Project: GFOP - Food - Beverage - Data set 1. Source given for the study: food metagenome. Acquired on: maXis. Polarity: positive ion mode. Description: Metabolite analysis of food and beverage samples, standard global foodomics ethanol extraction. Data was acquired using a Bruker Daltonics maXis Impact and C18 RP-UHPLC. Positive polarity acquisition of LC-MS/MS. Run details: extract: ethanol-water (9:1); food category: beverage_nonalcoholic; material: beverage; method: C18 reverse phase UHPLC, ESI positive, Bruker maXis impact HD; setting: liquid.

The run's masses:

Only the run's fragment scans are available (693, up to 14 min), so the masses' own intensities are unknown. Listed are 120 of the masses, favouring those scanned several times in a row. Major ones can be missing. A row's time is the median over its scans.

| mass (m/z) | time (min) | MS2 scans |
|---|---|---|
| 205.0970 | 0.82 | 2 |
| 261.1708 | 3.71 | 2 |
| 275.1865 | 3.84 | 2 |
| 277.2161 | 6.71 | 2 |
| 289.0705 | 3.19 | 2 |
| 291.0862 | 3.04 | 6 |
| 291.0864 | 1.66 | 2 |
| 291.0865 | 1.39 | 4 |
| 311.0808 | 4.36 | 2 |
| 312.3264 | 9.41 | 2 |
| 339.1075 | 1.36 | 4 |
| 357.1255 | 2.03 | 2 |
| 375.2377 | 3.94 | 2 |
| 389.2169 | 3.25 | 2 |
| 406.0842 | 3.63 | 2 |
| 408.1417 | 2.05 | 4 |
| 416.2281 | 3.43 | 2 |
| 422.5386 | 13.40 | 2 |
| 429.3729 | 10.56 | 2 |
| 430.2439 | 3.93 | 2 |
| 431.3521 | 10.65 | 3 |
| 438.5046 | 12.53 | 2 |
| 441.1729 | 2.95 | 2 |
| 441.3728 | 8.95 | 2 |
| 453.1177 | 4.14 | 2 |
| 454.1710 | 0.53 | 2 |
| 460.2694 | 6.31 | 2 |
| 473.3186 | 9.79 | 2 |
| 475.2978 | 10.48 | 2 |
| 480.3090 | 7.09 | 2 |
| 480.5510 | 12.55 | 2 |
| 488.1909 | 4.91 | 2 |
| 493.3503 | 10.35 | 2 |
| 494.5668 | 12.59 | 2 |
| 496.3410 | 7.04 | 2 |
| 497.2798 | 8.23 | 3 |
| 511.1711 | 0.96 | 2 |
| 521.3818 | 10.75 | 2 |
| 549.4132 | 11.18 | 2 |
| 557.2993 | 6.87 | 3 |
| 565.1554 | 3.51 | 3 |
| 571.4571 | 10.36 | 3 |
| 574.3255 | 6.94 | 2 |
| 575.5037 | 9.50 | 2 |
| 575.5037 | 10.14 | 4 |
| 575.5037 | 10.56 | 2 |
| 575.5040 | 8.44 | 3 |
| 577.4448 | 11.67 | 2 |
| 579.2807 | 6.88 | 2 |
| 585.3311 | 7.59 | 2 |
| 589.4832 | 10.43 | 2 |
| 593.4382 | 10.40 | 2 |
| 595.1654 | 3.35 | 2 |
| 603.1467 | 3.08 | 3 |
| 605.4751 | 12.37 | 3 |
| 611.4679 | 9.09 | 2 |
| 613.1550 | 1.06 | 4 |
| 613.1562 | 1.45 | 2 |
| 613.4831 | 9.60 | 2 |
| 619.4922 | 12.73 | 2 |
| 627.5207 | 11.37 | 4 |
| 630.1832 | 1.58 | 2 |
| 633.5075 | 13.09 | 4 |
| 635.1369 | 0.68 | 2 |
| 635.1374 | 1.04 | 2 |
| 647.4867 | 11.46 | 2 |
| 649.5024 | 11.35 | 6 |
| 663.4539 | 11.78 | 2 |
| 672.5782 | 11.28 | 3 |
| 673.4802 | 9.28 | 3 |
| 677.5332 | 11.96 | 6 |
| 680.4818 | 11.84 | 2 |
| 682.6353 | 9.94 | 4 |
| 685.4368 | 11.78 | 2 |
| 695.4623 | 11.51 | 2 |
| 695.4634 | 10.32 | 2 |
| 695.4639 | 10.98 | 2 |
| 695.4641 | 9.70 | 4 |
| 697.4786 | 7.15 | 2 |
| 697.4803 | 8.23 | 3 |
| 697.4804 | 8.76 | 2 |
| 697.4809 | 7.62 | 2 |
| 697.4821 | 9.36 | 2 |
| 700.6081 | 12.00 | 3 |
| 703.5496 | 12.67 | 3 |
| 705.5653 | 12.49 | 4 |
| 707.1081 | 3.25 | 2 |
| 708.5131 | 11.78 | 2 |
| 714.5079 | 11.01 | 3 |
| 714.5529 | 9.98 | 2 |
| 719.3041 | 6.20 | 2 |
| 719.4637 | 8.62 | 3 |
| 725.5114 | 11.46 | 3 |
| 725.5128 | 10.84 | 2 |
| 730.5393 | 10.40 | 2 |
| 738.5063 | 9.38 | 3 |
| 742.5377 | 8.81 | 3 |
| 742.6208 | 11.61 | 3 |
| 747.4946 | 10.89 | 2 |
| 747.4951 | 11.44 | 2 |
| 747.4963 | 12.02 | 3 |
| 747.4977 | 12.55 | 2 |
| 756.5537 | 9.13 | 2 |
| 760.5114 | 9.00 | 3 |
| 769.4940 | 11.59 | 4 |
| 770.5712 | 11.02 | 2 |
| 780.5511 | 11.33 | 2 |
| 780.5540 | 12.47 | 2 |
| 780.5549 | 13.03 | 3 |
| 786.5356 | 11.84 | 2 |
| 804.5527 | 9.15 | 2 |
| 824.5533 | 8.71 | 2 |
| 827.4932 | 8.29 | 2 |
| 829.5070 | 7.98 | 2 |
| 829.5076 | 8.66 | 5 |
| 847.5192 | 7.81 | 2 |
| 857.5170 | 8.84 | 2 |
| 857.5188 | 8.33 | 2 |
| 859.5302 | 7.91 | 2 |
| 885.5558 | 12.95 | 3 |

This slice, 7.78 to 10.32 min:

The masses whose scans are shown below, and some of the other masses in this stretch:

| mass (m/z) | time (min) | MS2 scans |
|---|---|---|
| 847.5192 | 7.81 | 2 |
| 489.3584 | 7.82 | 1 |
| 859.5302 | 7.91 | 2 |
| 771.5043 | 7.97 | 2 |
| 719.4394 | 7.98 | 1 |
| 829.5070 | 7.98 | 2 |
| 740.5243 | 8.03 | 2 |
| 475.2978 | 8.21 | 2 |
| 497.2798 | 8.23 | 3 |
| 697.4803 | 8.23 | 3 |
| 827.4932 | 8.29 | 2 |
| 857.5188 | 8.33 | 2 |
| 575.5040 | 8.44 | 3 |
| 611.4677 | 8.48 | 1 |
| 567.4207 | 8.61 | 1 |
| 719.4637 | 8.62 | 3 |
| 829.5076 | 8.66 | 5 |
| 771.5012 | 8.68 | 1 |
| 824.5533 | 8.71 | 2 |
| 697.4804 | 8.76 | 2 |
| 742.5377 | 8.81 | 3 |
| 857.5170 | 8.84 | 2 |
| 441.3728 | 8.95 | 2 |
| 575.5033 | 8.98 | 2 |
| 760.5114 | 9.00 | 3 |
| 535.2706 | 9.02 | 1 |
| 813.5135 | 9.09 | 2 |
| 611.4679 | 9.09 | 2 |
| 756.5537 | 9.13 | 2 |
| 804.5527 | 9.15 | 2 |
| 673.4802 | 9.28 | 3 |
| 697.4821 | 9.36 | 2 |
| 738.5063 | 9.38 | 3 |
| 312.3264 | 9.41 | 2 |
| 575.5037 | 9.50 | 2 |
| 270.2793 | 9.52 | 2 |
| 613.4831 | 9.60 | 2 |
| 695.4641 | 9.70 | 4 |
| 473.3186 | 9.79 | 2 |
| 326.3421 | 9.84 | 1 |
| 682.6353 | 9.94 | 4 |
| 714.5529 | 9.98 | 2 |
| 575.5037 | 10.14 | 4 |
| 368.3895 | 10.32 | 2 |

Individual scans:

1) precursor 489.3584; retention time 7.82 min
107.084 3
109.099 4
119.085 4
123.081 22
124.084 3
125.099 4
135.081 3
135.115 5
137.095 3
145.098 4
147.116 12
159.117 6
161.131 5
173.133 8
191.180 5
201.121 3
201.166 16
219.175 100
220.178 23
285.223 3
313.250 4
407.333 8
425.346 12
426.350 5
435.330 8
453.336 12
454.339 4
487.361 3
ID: Ion formula probably C30H49O5+. Another ion of the same compound would help confirm this.
Peaks:
- 453.336 C30H45O3+ loss of 2 H2O
- 219.175 C15H23O+
- 191.180 C14H23+
- 173.133 C13H17+
- 159.117 C12H15+
- 147.116 C11H15+
- 123.081 C8H11O+
- 119.085 C9H11+

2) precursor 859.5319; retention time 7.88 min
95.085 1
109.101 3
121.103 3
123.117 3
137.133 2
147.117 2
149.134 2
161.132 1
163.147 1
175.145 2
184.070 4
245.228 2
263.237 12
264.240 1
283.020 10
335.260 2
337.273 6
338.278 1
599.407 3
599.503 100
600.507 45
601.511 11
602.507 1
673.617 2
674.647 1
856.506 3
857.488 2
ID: A weak lead: PI 36:4, C45H79O13P, [M+H]+.
Peaks:
- 599.503 C39H67O4+
- 337.273 C21H37O3+
- 283.020 C8H12O9P+
- 263.237 C18H31O+

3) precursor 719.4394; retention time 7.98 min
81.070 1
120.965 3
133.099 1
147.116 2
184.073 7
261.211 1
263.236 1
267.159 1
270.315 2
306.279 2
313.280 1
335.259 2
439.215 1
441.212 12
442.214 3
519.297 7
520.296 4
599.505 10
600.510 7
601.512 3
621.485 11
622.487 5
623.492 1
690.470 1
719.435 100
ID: By mass alone: 147.116 C11H15+, 81.070 C6H9+.

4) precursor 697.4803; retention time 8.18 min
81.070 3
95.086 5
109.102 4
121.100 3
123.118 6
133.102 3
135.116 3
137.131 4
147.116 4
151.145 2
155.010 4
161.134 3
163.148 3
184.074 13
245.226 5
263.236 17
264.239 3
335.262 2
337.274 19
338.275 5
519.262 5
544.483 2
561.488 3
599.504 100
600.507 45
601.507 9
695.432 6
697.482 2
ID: A weak lead: PA 36:4, C39H69O8P, [M+H]+.
Peaks:
- 697.482 precursor
- 599.504 C39H67O4+ loss of H3PO4
- 337.274 C21H37O3+
- 263.236 C18H31O+
- 245.226 C18H29+
- 155.010 C3H8O5P+
- 147.116 C11H15+
- 137.131 C10H17+
- 95.086 C7H11+

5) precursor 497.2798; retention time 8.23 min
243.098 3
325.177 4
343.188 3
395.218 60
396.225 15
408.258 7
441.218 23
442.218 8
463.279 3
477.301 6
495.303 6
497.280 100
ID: Ion formula C28H43NaO4P+; adduct and structure open. Another ion of the same compound would help confirm this.

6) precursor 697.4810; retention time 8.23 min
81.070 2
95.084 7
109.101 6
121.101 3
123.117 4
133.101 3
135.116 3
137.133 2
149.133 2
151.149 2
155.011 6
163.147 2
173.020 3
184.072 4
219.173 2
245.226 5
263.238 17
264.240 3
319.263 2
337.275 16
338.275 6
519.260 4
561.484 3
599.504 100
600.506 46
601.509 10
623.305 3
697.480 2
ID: Likely formula C39H69O8P ([M+H]+, ion C39H70O8P+). This scan alone may not settle the call.
Peaks:
- 697.480 precursor
- 599.504 C39H67O4+ loss of H3PO4
- 245.226 C18H29+
- 155.011 C3H8O5P+
- 123.117 C9H15+
- 109.101 C8H13+

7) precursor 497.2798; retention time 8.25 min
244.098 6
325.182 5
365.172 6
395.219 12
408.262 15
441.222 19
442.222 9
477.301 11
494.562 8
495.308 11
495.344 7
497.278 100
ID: Ion formula C28H43NaO4P+; adduct and structure open. Another ion of the same compound would help confirm this.

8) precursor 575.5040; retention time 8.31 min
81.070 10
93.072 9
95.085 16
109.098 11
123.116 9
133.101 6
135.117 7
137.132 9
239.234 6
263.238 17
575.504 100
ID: Ion formula probably C37H67O4+.
Peaks:
- 575.504 precursor
- 137.132 C10H17+
- 135.117 C10H15+
- 133.101 C10H13+
- 123.116 C9H15+
- 95.085 C7H11+
- 81.070 C6H9+

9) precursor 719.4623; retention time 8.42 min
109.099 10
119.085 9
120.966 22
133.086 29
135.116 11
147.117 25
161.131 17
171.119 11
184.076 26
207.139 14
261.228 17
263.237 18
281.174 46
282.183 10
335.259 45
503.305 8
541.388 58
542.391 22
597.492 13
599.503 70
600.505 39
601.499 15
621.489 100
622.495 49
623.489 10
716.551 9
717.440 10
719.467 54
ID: By mass alone: 147.117 C11H15+, 135.116 C10H15+, 133.086 C6H13O3+, 119.085 C9H11+.

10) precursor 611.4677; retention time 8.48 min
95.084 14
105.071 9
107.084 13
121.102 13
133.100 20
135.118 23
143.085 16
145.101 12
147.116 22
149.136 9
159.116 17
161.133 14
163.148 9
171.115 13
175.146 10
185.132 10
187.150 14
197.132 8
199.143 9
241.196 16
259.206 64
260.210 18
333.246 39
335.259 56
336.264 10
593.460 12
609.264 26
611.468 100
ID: By mass alone: 163.148 C12H19+, 161.133 C12H17+, 159.116 C12H15+, 147.116 C11H15+, 145.101 C11H13+, 143.085 C11H11+, 121.102 C9H13+.

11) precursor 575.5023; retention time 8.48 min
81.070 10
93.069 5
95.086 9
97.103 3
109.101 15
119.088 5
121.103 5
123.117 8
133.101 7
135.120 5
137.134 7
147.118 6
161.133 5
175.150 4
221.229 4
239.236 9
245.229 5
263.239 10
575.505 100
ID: By mass alone: 133.101 C10H13+, 123.117 C9H15+, 109.101 C8H13+, 93.069 C7H9+, 81.070 C6H9+.

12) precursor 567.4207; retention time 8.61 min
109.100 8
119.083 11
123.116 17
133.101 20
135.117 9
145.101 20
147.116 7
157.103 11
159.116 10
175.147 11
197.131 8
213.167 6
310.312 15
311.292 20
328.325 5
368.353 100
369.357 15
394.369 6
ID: Ion formula C40H55O2+; adduct and structure open. This scan alone may not settle the call. Much of the strong signal is not assigned to this ion.

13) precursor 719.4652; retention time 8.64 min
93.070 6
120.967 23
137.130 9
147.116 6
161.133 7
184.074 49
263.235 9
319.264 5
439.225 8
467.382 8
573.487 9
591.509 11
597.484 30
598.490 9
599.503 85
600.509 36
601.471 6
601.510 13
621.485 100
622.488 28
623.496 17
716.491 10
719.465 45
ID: Neutral losses: H3PO4 to 621.485. By mass alone: 161.133 C12H17+, 147.116 C11H15+, 93.070 C7H9+.

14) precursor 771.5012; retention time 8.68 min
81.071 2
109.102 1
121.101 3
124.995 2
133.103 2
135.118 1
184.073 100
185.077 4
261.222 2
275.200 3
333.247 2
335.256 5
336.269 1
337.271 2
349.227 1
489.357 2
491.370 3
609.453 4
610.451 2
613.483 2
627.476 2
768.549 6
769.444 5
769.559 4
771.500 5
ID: Probably PS 35:4, C41H72NO10P, as [M+H]+. The selected precursor is its M+1 isotope peak.

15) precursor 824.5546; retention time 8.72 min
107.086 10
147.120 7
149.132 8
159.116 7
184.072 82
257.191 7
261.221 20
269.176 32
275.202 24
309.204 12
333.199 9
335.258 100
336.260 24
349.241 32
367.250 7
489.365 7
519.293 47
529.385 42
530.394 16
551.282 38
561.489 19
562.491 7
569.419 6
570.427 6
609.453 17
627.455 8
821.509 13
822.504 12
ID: By mass alone: 159.116 C12H15+, 149.132 C11H17+, 107.086 C8H11+.

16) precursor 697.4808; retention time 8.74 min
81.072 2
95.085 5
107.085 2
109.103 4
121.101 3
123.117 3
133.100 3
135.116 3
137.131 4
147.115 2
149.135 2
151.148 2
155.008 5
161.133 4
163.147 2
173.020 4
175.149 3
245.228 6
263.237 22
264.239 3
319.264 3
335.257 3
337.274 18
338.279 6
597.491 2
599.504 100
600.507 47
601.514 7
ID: A weak lead: PA 36:4, C39H69O8P, [M+H]+.
Peaks:
- 599.504 C39H67O4+ loss of H3PO4
- 337.274 C21H37O3+
- 263.237 C18H31O+
- 95.085 C7H11+

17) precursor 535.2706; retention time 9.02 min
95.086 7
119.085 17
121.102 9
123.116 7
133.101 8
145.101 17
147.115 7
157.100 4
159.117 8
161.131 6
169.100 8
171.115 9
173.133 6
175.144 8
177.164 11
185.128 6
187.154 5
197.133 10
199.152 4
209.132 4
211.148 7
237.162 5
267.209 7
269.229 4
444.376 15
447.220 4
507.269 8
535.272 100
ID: By mass alone: 169.100 C13H13+, 159.117 C12H15+, 157.100 C12H13+, 145.101 C11H13+, 133.101 C10H13+, 123.116 C9H15+, 119.085 C9H11+, 95.086 C7H11+.

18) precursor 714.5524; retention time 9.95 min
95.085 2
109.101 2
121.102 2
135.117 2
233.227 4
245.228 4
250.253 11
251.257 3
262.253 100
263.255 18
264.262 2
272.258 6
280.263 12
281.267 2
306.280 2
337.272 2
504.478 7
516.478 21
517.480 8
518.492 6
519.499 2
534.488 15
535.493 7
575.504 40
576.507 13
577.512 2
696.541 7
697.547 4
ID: A weak lead: HexCer 34:2;O3, C40H75NO9, [M+H]+.
Peaks:
- 696.541 C40H74NO8+ loss of H2O
- 575.504 C37H67O4+
- 534.488 C34H64NO3+
- 518.492 C34H64NO2+
- 516.478 C34H62NO2+
- 504.478 C33H62NO2+
- 280.263 C18H34NO+
- 272.258 C16H34NO2+
- 262.253 C18H32N+
- 250.253 C17H32N+

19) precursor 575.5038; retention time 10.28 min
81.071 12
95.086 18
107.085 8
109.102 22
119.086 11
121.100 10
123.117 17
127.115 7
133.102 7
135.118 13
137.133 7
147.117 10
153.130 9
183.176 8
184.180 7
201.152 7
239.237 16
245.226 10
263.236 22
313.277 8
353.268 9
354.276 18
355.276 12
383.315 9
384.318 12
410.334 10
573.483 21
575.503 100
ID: Ion formula probably C37H67O4+.
Peaks:
- 575.503 precursor
- 383.315 C23H43O4+
- 353.268 C21H37O4+
- 263.236 C18H31O+
- 245.226 C18H29+
- 239.237 C16H31O+
- 147.117 C11H15+
- 137.133 C10H17+
- 133.102 C10H13+
- 123.117 C9H15+
- 119.086 C9H11+
- 107.085 C8H11+
- 95.086 C7H11+
- 81.071 C6H9+

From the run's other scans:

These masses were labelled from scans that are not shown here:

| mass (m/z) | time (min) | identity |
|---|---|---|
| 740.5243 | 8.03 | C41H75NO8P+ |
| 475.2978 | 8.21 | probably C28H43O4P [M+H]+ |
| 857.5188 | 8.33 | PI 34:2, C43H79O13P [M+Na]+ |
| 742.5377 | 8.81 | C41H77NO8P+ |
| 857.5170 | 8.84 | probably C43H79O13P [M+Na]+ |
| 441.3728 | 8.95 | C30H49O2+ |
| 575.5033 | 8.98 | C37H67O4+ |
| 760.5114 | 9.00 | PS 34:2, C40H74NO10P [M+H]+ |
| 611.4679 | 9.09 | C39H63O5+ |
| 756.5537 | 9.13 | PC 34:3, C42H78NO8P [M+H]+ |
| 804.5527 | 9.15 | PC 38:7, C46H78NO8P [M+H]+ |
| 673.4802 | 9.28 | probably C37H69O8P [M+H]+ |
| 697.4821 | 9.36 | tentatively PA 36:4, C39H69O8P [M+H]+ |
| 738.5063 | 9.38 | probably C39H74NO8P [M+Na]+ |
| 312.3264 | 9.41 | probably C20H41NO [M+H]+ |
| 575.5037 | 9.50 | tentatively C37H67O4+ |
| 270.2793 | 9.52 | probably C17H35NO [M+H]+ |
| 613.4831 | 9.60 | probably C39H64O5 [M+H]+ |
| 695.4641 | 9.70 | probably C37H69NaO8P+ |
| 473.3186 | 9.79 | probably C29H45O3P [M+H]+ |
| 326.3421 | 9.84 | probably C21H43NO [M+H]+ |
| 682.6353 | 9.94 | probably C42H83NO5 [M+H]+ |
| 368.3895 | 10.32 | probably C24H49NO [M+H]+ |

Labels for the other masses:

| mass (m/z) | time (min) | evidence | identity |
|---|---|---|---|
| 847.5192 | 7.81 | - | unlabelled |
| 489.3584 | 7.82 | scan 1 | tentatively C30H49O5+ |
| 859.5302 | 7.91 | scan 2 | tentatively PI 36:4, C45H79O13P [M+H]+ |
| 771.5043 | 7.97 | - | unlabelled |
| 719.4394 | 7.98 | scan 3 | unlabelled |
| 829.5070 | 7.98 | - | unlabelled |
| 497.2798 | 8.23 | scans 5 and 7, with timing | probably [M+Na]+ of the molecule that gives 475.2978 (C28H43O4P) |
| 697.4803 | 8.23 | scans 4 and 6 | tentatively PA 36:4, C39H69O8P [M+H]+ |
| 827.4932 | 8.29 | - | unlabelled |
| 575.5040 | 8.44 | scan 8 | tentatively C37H67O4+ |
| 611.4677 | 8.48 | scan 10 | unlabelled |
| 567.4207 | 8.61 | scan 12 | probably C40H55O2+ (the spectrum may be mixed) |
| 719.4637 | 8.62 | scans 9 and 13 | unlabelled |
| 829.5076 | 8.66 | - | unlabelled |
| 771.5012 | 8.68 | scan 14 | perhaps an isotope peak of C41H73NO10P+ |
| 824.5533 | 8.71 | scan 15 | unlabelled |
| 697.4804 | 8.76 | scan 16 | tentatively PA 36:4, C39H69O8P [M+H]+ |
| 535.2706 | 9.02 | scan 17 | unlabelled |
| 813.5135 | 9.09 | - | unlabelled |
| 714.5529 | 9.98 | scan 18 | tentatively HexCer 34:2;O3, C40H75NO9 [M+H]+ |
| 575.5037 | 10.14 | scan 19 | tentatively C37H67O4+ |

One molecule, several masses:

- At 8.21 min, 2 masses probably come from one molecule, C28H43O4P: 475.2978 [M+H]+ and 497.2798 [M+Na]+.